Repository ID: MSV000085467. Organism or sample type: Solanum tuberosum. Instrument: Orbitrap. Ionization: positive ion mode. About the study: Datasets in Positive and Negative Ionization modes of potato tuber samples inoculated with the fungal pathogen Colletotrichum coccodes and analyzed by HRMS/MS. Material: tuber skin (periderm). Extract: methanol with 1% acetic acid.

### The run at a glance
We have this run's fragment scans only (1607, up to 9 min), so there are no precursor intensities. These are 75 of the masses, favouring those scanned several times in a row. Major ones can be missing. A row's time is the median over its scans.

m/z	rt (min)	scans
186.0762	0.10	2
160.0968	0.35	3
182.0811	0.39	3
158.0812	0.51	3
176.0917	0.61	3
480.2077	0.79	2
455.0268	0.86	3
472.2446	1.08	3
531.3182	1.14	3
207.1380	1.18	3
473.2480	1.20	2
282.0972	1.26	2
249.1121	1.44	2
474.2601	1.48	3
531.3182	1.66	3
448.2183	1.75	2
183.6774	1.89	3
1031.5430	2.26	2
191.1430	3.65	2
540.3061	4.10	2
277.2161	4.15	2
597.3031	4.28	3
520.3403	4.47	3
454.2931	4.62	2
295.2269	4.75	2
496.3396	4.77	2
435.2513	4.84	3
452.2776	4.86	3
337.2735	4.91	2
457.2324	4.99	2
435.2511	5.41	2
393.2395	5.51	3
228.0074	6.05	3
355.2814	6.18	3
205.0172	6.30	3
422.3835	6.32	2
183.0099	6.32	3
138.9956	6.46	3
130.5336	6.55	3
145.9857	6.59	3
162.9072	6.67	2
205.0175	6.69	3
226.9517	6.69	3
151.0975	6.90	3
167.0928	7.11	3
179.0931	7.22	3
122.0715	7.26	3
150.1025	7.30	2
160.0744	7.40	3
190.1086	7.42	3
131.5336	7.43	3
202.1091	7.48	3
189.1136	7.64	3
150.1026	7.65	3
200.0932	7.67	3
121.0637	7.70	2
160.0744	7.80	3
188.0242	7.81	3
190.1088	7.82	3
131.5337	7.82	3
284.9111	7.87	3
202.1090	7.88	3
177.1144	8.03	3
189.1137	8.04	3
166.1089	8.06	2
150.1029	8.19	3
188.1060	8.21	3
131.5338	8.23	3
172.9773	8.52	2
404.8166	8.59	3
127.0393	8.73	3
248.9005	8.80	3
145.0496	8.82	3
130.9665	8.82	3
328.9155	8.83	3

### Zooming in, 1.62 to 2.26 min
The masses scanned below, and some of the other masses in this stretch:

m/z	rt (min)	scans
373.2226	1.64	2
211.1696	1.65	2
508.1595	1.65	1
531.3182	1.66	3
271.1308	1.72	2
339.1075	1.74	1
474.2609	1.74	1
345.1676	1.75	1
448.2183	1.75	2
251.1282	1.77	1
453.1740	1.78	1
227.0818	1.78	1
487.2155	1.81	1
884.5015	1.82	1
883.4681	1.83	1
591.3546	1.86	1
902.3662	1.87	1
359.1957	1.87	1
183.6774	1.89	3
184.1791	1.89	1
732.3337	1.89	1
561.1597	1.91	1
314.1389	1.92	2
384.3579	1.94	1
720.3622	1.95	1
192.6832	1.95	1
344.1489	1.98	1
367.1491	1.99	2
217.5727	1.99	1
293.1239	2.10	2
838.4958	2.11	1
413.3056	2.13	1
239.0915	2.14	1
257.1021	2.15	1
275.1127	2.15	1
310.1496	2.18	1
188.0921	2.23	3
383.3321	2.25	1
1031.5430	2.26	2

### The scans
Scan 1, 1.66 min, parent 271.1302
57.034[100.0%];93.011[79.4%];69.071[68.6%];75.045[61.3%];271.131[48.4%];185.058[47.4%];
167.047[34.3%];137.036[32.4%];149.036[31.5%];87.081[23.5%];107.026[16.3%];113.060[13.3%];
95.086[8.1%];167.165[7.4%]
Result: Candidate ion formulas, none certain: C10H24O6P+ 0.62. If right, neutral C10H23O6P, [M+H]+. Assuming C10H24O6P+: fragments: 185.058 C5H14O5P+, 167.047 C5H12O4P+, 149.036 C5H10O3P+, 137.036 C4H10O3P+, 113.060 C6H9O2+, 95.086 C7H11+, 87.081 C5H11O+, 75.045 C3H7O2+, 69.071 C5H9+, 57.034 C3H5O+. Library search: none.

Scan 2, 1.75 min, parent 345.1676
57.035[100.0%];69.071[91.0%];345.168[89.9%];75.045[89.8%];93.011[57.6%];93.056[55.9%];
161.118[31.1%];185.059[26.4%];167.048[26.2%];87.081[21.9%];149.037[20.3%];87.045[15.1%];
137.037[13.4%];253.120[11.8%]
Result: Small ions: 161.118 C8H17O3+, 93.056 C3H9O3+, 87.081 C5H11O+, 87.045 C4H7O2+, 75.045 C3H7O2+. No formula scored well. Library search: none.

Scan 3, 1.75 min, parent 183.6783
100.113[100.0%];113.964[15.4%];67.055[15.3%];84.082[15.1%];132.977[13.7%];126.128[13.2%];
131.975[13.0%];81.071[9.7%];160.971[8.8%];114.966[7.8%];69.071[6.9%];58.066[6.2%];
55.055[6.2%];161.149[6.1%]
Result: No formula scored well. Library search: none.

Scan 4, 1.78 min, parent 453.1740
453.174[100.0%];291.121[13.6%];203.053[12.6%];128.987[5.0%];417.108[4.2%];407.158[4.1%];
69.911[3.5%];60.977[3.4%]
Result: Ion formula probably C20H30NaO10+. Confidence 0.72.
Peak formulas, by exact mass: m/z 203.053 C6H12NaO6+; m/z 291.121 C14H20NaO5+; m/z 453.174 precursor
Candidates for C20H30O10 [M+Na]+, with the chance of each: CC=C1C(OC2OC(CO)C(O)C(O)C2O)OC=C(C(C)=O)C1CC(=O)OCCC: 11%; CC(C=CC(=O)O)=CC=CCC(OC1OC(CO)C(O)C(O)C1O)C(C)CC(=O)O: 4%; not listed: 85%

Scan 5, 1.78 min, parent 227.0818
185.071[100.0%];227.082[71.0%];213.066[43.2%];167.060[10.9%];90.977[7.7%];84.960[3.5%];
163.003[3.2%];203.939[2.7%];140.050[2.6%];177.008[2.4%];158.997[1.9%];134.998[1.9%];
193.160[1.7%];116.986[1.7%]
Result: Likely formula C13H10N2O2 ([M+H]+, ion C13H11N2O2+). A better scan would help confirm this. Confidence 0.93.
Peak formulas, by exact mass: m/z 167.060 C11H7N2+ (C2H4O2 lost); m/z 185.071 C11H9N2O+ (C2H2O lost); m/z 213.066 C12H9N2O2+ (CH2 lost); m/z 227.082 precursor

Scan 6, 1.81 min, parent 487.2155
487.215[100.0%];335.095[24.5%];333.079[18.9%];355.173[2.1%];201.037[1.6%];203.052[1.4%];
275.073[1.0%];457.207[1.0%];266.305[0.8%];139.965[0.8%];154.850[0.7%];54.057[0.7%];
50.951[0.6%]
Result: Tentatively C=CC(C)(CCC=C(C)CO)OC1OC(COC2OCC(O)C(O)C2O)C(O)C(O)C1O or a related isomer (C21H36O11, [M+Na]+). Confidence 0.52. Likely class: Fatty Acyls.
Peak formulas, by exact mass: m/z 201.037 C6H10NaO6+; m/z 203.052 C6H12NaO6+; m/z 333.079 C11H18NaO10+; m/z 335.095 C11H20NaO10+; m/z 355.173 C16H28NaO7+; m/z 487.215 precursor
Candidates for C21H36O11 [M+Na]+, with the chance of each: C=CC(C)(CCC=C(C)CO)OC1OC(COC2OCC(O)C(O)C2O)C(O)C(O)C1O: 17%; not listed: 83%

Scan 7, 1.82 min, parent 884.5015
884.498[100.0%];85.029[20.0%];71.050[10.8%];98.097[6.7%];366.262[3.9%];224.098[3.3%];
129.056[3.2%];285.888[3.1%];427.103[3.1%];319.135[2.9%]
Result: Ion formula probably C45H74NO16+. Confidence 0.82. Likely class: Steroids and steroid derivatives.
Peak formulas, by exact mass: m/z 71.050 C4H7O+; m/z 85.029 C4H5O2+; m/z 98.097 C6H12N+; m/z 129.056 C6H9O3+; m/z 319.135 C21H19O3+; m/z 427.103 C22H19O9+; m/z 884.498 precursor
Candidates, with the chance of each: CC1CCC2(OC3CC4C5CC=C6CCCCC6(C)C5CCC4(C)C3C2C)N(OC2OC(CO)C(O)C(OC3OC(CO)C(O)C(O)C3OC3OC(C)C(O)C(O)C3O)C2O)C1 as [M+H]+: 14%; CC1CCC2(NC1)OC1CC3C4CC=C5CC(OC6OC(CO)C(O)C(O)C6OC6OC(C)C(OC7OC(C)C(O)C(O)C7O)C(O)C6O)CCC5(C)C4CC(O)C3(C)C1C2C as [M+H]+: 7%; CC1CCC2(NC1)OC1CC3C4CC=C5CC(OC6OC(CO)C(OC7OC(CO)C(O)C(O)C7OC7OC(C)C(O)C(O)C7O)C(O)C6O)CCC5(C)C4CCC3(C)C1C2C as [M+H]+: 7%; Sansevistatin 1, C=C1CCC2(OC1)OC1CC3C4CC=C5CC(OC6OC(CO)C(OC7OC(C)C(O)C(O)C7O)C(O)C6OC6OC(C)C(O)C(O)C6O)CCC5(C)C4CCC3(C)C1C2C as [M+NH4]+: 4%; not listed: 68%

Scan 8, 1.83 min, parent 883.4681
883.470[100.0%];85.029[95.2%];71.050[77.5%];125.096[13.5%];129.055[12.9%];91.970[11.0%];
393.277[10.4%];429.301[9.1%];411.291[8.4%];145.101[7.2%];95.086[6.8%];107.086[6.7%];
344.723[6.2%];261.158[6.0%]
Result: The ion is C45H71O17+. Confidence 0.93.
Peak formulas, by exact mass: m/z 71.050 C4H7O+; m/z 85.029 C4H5O2+; m/z 95.086 C7H11+; m/z 107.086 C8H11+; m/z 125.096 C8H13O+; m/z 129.055 C6H9O3+; m/z 145.101 C11H13+; m/z 411.291 C27H39O3+; m/z 429.301 C27H41O4+; m/z 883.470 precursor
Candidates for C45H70O17 [M+H]+, with the chance of each: CC1CCC2(OC1)OC1CC3C4C(=O)C=C5CC(OC6OC(CO)C(OC7OC(C)C(O)C(O)C7O)C(O)C6OC6OC(C)C(O)C(O)C6O)CCC5(C)C4CCC3(C)C1C2C: 20%; CC1CCC2(OC1)OC1CC3C4CC=C5CC(OC6OC(CO)C(OC7OC(C)C(O)C(O)C7O)C(O)C6OC6OC(C)C(O)C(O)C6O)CCC5(C)C4CC(=O)C3(C)C1C2C: 19%; CC(C(=O)CCC(C)CO)=C1C(=O)CC2C3CCC4=CC(OC5OC(CO)C(O)C(OC6OC(C)C(O)C(O)C6O)C5OC5OC(C)C(O)C(O)C5O)CCC4(C)C3CCC12C: 4%; not listed: 57%

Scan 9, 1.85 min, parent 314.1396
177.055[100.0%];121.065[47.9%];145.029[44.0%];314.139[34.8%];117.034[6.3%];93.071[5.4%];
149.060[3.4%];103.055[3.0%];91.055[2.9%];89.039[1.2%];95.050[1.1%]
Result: C18H19NO4, seen as [M+H]+. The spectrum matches feruloyltyramine, COc1cc(C=CC(=O)NCCc2ccc(O)cc2)ccc1O (MSI level 2).
Peak formulas, by exact mass: m/z 91.055 C7H7+ benzyl/tropylium; m/z 93.071 C7H9+; m/z 103.055 C8H7+; m/z 117.034 C8H5O+; m/z 121.065 C8H9O+ (piece *CCc1ccc(O)cc1); m/z 145.029 C9H5O2+; m/z 149.060 C9H9O2+ (piece *C=Cc1ccc(O)c(OC)c1); m/z 177.055 C10H9O3+ feruloyl acylium; m/z 314.139 precursor

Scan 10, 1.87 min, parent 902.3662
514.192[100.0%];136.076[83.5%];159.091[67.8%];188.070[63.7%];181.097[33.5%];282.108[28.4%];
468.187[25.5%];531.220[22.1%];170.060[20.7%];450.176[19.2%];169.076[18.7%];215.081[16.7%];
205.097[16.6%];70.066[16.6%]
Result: Small ions: 159.091 C10H11N2+, 70.066 C4H8N+. No formula scored well. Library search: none.

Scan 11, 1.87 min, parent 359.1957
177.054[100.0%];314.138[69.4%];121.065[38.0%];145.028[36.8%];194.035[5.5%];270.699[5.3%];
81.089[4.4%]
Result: Ion formula probably C20H27N2O4+. A better scan would help confirm this. Confidence 0.81.
Peak formulas, by exact mass: m/z 121.065 C8H9O+; m/z 145.028 C9H5O2+; m/z 177.054 C10H9O3+; m/z 314.138 C18H20NO4+ (C2H7N lost)

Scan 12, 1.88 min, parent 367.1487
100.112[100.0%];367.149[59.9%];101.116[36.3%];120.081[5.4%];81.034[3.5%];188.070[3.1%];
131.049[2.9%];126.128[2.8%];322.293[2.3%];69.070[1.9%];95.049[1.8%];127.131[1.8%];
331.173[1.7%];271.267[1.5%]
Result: Small ions: 120.081 C8H10N+, 100.112 C6H14N+. No formula scored well. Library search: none.

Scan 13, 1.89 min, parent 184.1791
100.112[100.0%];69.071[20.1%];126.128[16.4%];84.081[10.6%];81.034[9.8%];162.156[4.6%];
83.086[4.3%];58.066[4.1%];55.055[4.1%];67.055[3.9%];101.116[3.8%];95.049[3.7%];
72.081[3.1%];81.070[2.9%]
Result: Small ions: 126.128 C8H16N+, 100.112 C6H14N+. No formula scored well. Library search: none.

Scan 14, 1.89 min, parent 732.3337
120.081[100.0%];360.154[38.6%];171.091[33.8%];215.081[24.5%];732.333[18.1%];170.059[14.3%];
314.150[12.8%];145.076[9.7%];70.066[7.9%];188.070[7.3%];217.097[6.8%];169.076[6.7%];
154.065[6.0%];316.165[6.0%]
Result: Small ions: 171.091 C11H11N2+, 145.076 C9H9N2+, 120.081 C8H10N+, 70.066 C4H8N+. No formula scored well. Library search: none.

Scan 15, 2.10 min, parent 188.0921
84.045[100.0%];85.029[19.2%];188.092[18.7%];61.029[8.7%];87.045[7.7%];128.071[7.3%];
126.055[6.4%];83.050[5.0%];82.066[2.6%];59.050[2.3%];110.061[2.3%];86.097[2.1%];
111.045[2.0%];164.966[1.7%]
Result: The ion is C8H14NO4+. Confidence 1.00.
Peak formulas, by exact mass: m/z 61.029 C2H5O2+; m/z 83.050 C5H7O+; m/z 84.045 C4H6NO+; m/z 85.029 C4H5O2+; m/z 87.045 C4H7O2+; m/z 126.055 C6H8NO2+ (C2H6O2 lost); m/z 128.071 C6H10NO2+ (C2H4O2 lost); m/z 188.092 precursor
Candidates for C8H15NO5 [M+H-H2O]+, with the chance of each: 2-(Acetylamino)-2,6-Dideoxy-Alpha-Galactopyranose, CC(=O)NC1C(O)OC(C)C(O)C1O: 44%; N-(3,4,5-trihydroxy-6-methyloxan-2-yl)acetamide, CC(=O)NC1OC(C)C(O)C(O)C1O: 5%; not listed: 51%

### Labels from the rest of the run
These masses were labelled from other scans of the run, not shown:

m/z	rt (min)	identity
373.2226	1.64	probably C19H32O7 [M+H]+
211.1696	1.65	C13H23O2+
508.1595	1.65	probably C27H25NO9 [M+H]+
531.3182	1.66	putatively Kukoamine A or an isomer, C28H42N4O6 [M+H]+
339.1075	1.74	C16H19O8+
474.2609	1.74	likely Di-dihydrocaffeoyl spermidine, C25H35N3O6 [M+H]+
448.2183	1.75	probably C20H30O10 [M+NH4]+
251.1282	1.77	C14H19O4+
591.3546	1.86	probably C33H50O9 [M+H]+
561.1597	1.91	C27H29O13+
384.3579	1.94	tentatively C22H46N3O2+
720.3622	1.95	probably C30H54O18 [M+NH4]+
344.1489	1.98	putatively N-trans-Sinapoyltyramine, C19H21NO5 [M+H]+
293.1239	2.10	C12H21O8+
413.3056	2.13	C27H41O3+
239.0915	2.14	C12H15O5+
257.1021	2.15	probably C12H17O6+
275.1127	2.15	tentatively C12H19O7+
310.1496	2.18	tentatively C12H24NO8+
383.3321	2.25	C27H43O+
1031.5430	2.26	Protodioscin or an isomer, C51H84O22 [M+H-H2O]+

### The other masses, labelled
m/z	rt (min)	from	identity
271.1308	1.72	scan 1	not assigned
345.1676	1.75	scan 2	not assigned
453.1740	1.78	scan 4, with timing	probably [M+Na]+ of the molecule that gives 448.2183 (C20H30O10)
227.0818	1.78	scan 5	probably C13H10N2O2 [M+H]+
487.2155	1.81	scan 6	tentatively C=CC(C)(CCC=C(C)CO)OC1OC(COC2OCC(O)C(O)C2O)C(O)C(O)C1O or an isomer, C21H36O11 [M+Na]+
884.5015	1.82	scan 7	tentatively C45H74NO16+
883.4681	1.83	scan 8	C45H71O17+
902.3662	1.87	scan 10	not assigned
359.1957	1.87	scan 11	tentatively C20H27N2O4+
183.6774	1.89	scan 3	not assigned
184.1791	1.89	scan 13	not assigned
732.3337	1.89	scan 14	not assigned
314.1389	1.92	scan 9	putatively feruloyltyramine, C18H19NO4 [M+H]+
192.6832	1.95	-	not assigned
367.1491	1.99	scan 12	not assigned
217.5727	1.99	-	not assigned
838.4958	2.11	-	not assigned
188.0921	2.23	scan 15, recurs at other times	C8H14NO4+ (perhaps background, or a peak's tail)

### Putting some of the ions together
- At 1.75 min, 2 masses probably come from one molecule, C20H30O10: 448.2183 [M+NH4]+ and 453.1740 [M+Na]+.